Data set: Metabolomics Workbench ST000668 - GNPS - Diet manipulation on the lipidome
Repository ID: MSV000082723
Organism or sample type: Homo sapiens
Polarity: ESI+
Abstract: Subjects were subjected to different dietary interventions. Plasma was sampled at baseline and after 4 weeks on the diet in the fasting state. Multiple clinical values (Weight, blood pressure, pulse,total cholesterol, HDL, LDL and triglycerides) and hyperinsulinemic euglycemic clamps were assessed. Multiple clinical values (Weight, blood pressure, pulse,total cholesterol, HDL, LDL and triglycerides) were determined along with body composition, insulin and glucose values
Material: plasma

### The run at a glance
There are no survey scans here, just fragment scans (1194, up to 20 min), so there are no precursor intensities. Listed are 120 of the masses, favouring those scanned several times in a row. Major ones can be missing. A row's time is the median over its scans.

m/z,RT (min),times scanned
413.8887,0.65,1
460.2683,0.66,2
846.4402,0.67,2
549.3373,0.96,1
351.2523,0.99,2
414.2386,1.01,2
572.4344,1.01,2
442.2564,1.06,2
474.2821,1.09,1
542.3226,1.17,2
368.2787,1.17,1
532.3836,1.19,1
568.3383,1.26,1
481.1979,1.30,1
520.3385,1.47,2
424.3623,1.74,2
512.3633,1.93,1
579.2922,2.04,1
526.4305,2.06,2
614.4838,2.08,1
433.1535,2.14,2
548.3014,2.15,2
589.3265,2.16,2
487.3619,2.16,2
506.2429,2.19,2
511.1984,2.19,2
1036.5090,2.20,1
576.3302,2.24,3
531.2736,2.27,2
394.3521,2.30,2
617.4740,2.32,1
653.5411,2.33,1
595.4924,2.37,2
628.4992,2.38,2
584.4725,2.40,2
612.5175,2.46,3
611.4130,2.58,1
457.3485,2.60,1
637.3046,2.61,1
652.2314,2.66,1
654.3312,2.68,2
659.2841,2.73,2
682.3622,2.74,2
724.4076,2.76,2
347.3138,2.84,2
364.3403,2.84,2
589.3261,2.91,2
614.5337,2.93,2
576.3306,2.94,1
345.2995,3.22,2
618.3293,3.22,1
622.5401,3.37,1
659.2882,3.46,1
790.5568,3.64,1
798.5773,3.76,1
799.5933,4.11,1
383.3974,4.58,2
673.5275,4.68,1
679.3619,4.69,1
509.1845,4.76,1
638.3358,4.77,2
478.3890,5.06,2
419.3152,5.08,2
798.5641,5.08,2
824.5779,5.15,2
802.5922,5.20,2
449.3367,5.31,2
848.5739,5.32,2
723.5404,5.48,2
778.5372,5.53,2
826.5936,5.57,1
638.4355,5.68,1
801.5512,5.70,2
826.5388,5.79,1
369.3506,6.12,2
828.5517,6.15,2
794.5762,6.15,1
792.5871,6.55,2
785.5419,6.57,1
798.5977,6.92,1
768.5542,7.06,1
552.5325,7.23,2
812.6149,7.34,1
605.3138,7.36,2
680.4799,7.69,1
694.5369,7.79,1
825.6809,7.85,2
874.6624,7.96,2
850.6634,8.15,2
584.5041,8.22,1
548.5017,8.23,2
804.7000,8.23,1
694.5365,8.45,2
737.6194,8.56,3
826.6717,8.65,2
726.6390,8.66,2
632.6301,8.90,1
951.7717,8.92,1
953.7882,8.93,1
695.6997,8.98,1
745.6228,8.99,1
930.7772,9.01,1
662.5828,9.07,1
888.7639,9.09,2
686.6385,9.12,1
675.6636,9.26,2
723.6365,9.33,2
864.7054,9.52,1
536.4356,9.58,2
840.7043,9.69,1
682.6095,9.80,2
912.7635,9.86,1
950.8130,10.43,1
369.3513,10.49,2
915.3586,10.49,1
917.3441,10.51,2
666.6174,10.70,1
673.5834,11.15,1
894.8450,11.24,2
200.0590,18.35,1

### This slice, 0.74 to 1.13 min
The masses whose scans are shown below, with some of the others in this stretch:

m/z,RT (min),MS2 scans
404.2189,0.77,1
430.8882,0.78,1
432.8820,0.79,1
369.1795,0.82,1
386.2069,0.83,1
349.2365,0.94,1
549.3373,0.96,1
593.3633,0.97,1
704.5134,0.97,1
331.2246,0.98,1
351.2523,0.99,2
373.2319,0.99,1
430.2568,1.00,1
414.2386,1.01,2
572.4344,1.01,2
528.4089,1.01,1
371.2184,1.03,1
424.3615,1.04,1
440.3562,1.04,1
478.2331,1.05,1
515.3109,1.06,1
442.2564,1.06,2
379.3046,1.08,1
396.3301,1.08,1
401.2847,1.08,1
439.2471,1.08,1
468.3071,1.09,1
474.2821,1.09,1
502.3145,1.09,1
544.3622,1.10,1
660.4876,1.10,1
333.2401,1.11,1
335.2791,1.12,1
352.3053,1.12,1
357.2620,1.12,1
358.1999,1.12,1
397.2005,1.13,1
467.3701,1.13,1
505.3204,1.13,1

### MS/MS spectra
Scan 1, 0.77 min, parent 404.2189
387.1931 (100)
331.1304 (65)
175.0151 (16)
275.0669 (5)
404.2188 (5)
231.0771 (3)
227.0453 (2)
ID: Likely metal adduct ion. Estimated probability 0.57.

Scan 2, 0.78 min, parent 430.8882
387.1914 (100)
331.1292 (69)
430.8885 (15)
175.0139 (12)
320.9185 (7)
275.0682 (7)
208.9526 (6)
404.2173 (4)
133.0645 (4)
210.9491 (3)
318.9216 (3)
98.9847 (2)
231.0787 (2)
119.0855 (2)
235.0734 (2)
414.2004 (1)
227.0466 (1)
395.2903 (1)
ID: Likely inorganic or metal-containing ion. A better scan would help confirm this. Estimated probability 0.63.

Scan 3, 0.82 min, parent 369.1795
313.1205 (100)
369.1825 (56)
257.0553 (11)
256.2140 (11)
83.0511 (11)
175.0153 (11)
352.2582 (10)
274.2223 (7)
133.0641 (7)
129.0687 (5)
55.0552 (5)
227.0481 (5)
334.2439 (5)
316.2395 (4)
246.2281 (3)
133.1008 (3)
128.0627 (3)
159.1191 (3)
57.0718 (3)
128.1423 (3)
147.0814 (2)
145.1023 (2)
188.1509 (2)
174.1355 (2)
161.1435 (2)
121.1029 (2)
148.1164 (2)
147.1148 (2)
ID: Ion formula C21H25N2O4+; adduct and structure open. A better scan would help confirm this.

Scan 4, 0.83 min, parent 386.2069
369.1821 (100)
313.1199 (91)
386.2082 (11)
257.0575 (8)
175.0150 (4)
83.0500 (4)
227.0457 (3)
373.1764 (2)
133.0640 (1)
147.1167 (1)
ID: Tentative composition C19H33NO5P+. Estimated probability 0.57.
Peak formulas, by exact mass:
- 257.0575 C11H14O5P+ (C8H19N lost)
- 313.1199 C15H22O5P+ (C4H11N lost)
- 369.1821 C19H30O5P+ (NH3 lost)
- 386.2082 precursor

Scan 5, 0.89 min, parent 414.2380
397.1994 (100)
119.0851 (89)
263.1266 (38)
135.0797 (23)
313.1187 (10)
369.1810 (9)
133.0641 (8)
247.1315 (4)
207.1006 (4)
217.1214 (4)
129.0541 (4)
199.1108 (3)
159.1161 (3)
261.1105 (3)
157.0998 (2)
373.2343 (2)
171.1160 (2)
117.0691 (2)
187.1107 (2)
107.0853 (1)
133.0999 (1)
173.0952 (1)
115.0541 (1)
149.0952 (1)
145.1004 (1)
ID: By mass alone: 119.0851 C9H11+. Ranked ion formulas (unconfirmed): C23H32N3O4+, score 0.34. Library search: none.

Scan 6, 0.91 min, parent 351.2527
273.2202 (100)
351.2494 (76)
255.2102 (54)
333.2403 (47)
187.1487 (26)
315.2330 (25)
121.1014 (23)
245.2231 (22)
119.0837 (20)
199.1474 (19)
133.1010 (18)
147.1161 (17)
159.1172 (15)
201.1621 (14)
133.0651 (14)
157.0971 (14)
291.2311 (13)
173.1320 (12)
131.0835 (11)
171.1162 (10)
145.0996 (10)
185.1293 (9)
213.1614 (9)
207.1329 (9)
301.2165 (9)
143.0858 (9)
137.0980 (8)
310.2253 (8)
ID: Ion formula C21H35O4+; adduct and structure open. Estimated probability 0.99.
Peak formulas, by exact mass:
- 121.1014 C9H13+
- 133.0651 C9H9O+
- 133.1010 C10H13+
- 143.0858 C11H11+
- 147.1161 C11H15+
- 159.1172 C12H15+ (C9H20O4 lost)
- 171.1162 C13H15+
- 173.1320 C13H17+ (C8H18O4 lost)
- 187.1487 C14H19+ (C7H16O4 lost)
- 201.1621 C15H21+ (C6H14O4 lost)
- 255.2102 C19H27+
- 273.2202 C19H29O+ (C2H6O3 lost)
- 291.2311 C19H31O2+ (C2H4O2 lost)
- 301.2165 C20H29O2+
- 315.2330 C21H31O2+ (2 H2O lost)
- 333.2403 C21H33O3+ (H2O lost)
- 351.2494 precursor

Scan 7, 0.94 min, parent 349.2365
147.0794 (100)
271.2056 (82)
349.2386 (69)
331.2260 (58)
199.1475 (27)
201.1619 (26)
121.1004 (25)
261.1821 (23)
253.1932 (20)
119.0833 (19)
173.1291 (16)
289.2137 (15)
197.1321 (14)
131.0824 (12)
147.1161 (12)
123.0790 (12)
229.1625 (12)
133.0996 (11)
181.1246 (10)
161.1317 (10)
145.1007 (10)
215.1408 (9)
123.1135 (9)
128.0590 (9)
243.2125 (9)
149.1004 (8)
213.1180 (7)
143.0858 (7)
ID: Ion formula C21H33O4+; adduct and structure open. Estimated probability 1.00.
Peak formulas, by exact mass:
- 121.1004 C9H13+
- 123.0790 C8H11O+
- 143.0858 C11H11+
- 145.1007 C11H13+
- 147.0794 C10H11O+
- 147.1161 C11H15+
- 161.1317 C12H17+ (C9H16O4 lost)
- 199.1475 C15H19+ (C6H14O4 lost)
- 201.1619 C15H21+ (C6H12O4 lost)
- 253.1932 C19H25+
- 271.2056 C19H27O+ (C2H6O3 lost)
- 289.2137 C19H29O2+ (C2H4O2 lost)
- 331.2260 C21H31O3+ (H2O lost)
- 349.2386 precursor

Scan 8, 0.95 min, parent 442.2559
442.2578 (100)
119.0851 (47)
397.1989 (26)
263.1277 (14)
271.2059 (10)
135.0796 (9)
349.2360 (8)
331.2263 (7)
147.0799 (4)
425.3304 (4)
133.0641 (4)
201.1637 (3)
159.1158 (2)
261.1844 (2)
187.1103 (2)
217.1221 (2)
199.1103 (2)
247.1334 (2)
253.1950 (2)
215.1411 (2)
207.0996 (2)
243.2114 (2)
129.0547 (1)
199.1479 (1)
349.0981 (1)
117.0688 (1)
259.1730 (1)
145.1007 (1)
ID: Tentative composition C26H36NO5+. Estimated probability 0.56.
Peak formulas, by exact mass:
- 119.0851 C9H11+
- 133.0641 C9H9O+
- 135.0796 C9H11O+
- 147.0799 C10H11O+
- 159.1158 C12H15+
- 187.1103 C13H15O+
- 201.1637 C15H21+
- 217.1221 C14H17O2+
- 261.1844 C17H25O2+ (C9H11NO3 lost)
- 263.1277 C15H19O4+ (C11H17NO lost)
- 271.2059 C19H27O+ (C7H9NO4 lost)
- 331.2263 C21H31O3+ (C5H5NO2 lost)
- 349.2360 C21H33O4+ (C5H3NO lost)
- 397.1989 C24H29O5+ (C2H7N lost)
- 442.2578 precursor

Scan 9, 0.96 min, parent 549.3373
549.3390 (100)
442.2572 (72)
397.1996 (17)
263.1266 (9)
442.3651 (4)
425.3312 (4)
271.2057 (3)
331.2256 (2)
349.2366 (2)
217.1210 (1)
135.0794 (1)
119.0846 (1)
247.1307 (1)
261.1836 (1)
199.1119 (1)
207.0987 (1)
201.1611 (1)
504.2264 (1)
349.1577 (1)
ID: Tentative composition C26H54KO9+. This ion alone may not settle the call.

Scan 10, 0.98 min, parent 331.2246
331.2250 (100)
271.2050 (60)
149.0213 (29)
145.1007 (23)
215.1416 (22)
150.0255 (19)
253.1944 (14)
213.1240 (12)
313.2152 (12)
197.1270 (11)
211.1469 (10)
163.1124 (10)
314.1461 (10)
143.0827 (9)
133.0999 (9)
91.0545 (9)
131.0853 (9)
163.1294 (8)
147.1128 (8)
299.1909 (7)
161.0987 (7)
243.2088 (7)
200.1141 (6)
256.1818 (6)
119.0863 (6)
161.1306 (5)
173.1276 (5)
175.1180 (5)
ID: Tentative composition C21H31O3+. Estimated probability 0.88.
Peak formulas, by exact mass:
- 91.0545 C7H7+
- 119.0863 C9H11+
- 131.0853 C10H11+
- 133.0999 C10H13+ (C11H18O3 lost)
- 145.1007 C11H13+ (C10H18O3 lost)
- 163.1124 C11H15O+ (C10H16O2 lost)
- 211.1469 C16H19+ (C5H12O3 lost)
- 215.1416 C15H19O+ (C6H12O2 lost)
- 243.2088 C18H27+ (C3H4O3 lost)
- 253.1944 C19H25+ (C2H6O3 lost)
- 271.2050 C19H27O+ (C2H4O2 lost)
- 313.2152 C21H29O2+ (H2O lost)
- 331.2250 precursor
Possible structures for C21H30O3 [M+H]+ (probability):
- 15-Oxo-kaur-16-en-19-oic acid methyl ester, C=C1C(=O)C23CCC4C(C)(C(=O)OC)CCCC4(C)C2CCC1C3 6%
- Dehydroepiandrosterone acetate, CC(=O)OC1CCC2(C)C(=CCC3C4CCC(=O)C4(C)CCC32)C1 6%
- CC(=O)OC1CCC2(C)C(CCC3C4=CCC(=O)C4(C)CCC32)C1 3%
- not listed 85%

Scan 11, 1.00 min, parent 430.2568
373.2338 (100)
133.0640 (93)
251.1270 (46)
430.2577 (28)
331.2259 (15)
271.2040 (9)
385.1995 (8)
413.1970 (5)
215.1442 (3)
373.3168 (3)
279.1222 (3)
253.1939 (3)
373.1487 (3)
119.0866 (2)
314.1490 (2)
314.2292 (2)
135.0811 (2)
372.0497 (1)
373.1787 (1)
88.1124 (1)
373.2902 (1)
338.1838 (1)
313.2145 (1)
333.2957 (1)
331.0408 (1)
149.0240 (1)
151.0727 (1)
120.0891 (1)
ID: Ranked ion formulas (unconfirmed): C25H36NO5+, score 0.53. Assuming C25H36NO5+: assigned ions: 385.1995 C23H29O5+, 373.2338 C23H33O4+, 331.2259 C21H31O3+, 271.2040 C19H27O+, 251.1270 C14H19O4+, 133.0640 C9H9O+. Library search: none.

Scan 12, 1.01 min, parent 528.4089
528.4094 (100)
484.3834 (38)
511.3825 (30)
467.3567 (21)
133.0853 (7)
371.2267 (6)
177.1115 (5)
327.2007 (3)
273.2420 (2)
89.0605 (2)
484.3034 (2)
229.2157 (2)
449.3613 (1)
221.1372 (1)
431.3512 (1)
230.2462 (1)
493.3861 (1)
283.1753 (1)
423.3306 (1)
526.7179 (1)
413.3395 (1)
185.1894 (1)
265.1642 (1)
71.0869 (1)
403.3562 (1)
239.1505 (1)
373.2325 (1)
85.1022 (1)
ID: Ion C26H58NO9+, likely [M+NH4]+ of C26H54O9; structure open. Estimated probability 0.78.
Peak formulas, by exact mass:
- 89.0605 C4H9O2+
- 133.0853 C6H13O3+
- 177.1115 C8H17O4+
- 229.2157 C14H29O2+
- 273.2420 C16H33O3+
- 327.2007 C14H31O8+
- 371.2267 C16H35O9+ (C10H23N lost)
- 467.3567 C24H51O8+ (C2H7NO lost)
- 511.3825 C26H55O9+ (NH3 lost)
- 528.4094 precursor
Possible structures for C26H54O9 [M+NH4]+ (probability):
- CCCCCCCCCCOCCOCCOCCOCCOCCOCCOCCOCCO 46%
- CC(C)CCCCCCCOCCOCCOCCOCCOCCOCCOCCOCCO 3%
- not listed 51%

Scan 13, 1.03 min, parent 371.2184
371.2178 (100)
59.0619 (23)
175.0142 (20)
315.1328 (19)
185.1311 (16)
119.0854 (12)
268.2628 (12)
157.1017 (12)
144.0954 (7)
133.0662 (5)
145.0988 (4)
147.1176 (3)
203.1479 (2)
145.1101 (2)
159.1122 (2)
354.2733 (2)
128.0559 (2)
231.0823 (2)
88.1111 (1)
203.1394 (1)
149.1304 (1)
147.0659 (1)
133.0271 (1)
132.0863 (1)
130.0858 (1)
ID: By mass alone: 157.1017 C12H13+, 147.1176 C11H15+, 119.0854 C9H11+. No formula scored well. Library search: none.

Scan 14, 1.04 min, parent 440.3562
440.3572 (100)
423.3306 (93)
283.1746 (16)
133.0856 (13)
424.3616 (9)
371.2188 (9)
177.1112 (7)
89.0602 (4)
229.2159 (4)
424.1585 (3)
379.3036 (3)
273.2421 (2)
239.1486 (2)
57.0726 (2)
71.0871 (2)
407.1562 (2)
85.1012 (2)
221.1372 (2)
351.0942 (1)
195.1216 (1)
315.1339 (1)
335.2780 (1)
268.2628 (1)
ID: [M+NH4]+ of C22H46O7; a weak lead is CCCCCCCCCCOCCOCCOCCOCCOCCOCCO or something close to it. Estimated probability 0.58. Class: Organooxygen compounds.
Peak formulas, by exact mass:
- 89.0602 C4H9O2+
- 133.0856 C6H13O3+
- 177.1112 C8H17O4+
- 283.1746 C12H27O7+ (C10H23N lost)
- 423.3306 C22H47O7+ (NH3 lost)
- 440.3572 precursor

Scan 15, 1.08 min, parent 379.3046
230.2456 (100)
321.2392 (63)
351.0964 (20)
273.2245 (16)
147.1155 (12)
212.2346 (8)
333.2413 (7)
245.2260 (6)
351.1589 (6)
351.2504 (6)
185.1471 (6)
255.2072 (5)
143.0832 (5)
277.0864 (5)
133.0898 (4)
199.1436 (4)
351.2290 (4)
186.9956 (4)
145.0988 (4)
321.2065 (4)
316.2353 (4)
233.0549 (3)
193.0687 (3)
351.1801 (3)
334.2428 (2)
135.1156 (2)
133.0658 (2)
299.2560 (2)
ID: Tentative composition C20H43O6+. This ion alone may not settle the call.

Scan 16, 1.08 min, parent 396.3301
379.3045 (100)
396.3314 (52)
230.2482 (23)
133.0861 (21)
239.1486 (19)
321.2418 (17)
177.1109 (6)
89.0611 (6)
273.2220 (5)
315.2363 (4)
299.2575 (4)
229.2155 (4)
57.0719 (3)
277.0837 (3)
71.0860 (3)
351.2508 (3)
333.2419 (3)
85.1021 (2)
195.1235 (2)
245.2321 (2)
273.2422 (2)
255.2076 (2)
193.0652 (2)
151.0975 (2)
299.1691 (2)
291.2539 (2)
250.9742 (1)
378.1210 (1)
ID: Ion formula C20H46NO6+; adduct and structure open. Estimated probability 0.92. Class: Organooxygen compounds.
Peak formulas, by exact mass:
- 133.0861 C6H13O3+
- 177.1109 C8H17O4+
- 230.2482 C14H32NO+ (C6H14O5 lost)
- 239.1486 C10H23O6+ (C10H23N lost)
- 379.3045 C20H43O6+ (NH3 lost)
- 396.3314 precursor

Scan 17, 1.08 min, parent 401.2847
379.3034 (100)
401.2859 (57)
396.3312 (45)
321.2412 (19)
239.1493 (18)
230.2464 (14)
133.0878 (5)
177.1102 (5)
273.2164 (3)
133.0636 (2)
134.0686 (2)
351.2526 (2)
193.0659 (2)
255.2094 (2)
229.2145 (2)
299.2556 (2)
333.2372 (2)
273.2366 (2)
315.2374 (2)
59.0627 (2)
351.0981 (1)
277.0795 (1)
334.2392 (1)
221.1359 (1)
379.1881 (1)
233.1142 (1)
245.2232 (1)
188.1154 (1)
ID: Tentative composition C20H42NaO6+. This ion alone may not settle the call. Some main peaks are unassigned, so the spectrum may be mixed.

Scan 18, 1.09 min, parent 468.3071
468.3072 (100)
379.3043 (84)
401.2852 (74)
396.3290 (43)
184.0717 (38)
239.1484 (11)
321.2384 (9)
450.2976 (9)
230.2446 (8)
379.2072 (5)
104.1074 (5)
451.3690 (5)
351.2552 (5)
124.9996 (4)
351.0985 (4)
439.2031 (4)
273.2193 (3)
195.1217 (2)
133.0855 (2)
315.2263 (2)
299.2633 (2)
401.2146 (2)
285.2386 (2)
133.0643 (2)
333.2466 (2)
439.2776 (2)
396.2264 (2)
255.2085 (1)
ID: [M+H]+ of LPC 14:0, C22H46NO7P (rule-based lipid annotation).
Peak formulas, by exact mass:
- 104.1074 C5H14NO+
- 124.9996 C2H6O4P+
- 184.0717 C5H15NO4P+
- 450.2976 C22H45NO6P+ (H2O lost)
- 468.3072 precursor

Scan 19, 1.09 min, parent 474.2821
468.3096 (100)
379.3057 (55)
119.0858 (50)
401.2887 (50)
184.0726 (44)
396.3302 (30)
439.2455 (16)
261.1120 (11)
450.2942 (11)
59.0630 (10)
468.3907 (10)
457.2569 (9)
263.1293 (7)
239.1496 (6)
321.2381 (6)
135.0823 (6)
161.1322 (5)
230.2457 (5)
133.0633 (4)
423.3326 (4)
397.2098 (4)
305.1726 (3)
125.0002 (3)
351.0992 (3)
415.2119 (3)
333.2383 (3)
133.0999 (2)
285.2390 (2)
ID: Precursor loses H2O + NH3 to 439.2455. By mass alone: 161.1322 C12H17+, 119.0858 C9H11+. No formula scored well. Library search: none.

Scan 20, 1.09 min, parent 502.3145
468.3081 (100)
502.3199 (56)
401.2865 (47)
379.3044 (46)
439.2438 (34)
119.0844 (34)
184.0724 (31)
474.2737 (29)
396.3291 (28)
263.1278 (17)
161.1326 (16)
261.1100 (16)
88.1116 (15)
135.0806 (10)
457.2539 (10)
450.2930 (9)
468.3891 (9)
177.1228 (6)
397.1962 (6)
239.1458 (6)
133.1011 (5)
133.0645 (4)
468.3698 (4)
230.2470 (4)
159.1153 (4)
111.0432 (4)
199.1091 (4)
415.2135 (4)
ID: By mass alone: 161.1326 C12H17+, 133.1011 C10H13+, 88.1116 C5H14N+. No formula scored well. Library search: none.

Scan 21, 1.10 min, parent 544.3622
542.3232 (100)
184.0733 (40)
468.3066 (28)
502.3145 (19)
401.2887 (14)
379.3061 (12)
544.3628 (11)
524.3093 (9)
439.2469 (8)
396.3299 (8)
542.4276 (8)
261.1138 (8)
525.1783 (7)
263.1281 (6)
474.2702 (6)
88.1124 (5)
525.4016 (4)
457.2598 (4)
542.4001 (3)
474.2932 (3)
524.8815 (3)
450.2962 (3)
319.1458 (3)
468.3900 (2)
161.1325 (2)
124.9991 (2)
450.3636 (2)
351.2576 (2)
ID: Precursor loses C3H6 to 502.3145. By mass alone: 88.1124 C5H14N+. No formula scored well. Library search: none.

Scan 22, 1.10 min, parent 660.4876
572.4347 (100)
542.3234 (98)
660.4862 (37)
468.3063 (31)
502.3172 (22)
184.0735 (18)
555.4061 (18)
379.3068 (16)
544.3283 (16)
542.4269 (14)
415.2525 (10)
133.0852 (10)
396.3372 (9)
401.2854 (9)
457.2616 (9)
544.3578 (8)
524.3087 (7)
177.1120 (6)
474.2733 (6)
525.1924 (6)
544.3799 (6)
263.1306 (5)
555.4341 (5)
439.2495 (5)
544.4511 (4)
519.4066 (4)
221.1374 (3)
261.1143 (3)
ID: Tentative composition C32H70NO12+. The call may need more than this one scan.

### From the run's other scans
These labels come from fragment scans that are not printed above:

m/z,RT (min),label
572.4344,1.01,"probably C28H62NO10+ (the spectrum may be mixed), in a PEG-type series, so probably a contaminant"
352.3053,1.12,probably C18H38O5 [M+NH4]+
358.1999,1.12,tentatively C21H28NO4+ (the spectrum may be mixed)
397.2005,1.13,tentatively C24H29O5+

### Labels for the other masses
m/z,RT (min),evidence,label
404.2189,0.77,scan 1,probably a metal adduct ion
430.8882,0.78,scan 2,probably an inorganic or metal-containing ion
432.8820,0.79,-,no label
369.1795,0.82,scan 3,probably C21H25N2O4+
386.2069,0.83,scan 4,tentatively C19H33NO5P+
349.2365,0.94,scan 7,C21H33O4+
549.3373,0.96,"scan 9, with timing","probably [M+K]+ of the molecule that gives 528.4089 (C26H54O9), in a PEG-type series, so probably a contaminant"
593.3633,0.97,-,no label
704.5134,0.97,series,"probably an ethoxylated polymer, in a series with steps of C2H4O"
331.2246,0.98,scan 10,tentatively C21H31O3+
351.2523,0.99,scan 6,C21H35O4+
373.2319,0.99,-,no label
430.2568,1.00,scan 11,no label
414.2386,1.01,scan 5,no label
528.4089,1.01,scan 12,"probably C26H54O9 [M+NH4]+, in a PEG-type series, so probably a contaminant"
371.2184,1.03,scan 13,no label
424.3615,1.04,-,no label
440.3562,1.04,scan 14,"tentatively CCCCCCCCCCOCCOCCOCCOCCOCCOCCO or an isomer, C22H46O7 [M+NH4]+, usually a lab contaminant"
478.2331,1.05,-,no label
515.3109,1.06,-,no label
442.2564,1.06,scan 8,tentatively C26H36NO5+
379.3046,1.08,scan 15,tentatively C20H43O6+
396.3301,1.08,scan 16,C20H46NO6+
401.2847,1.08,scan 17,tentatively C20H42NaO6+ (the spectrum may be mixed)
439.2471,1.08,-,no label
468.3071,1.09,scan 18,"LPC 14:0, C22H46NO7P [M+H]+"
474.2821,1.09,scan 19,no label
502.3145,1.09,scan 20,no label
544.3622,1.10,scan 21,no label
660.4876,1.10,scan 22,"tentatively C32H70NO12+, in a PEG-type series, so probably a contaminant"
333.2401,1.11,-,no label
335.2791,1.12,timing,probably [M+H]+ of the molecule that gives 352.3053 (C18H38O5)
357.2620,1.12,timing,probably [M+Na]+ of the molecule that gives 352.3053 (C18H38O5)
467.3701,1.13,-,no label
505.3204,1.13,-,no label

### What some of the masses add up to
- At 1.01 min, 2 masses probably come from one molecule, C26H54O9, in a PEG-type series, so probably a contaminant: 528.4089 [M+NH4]+ and 549.3373 [M+K]+.
- At 1.12 min, 3 masses probably come from one molecule, C18H38O5: 352.3053 [M+NH4]+, 335.2791 [M+H]+ and 357.2620 [M+Na]+.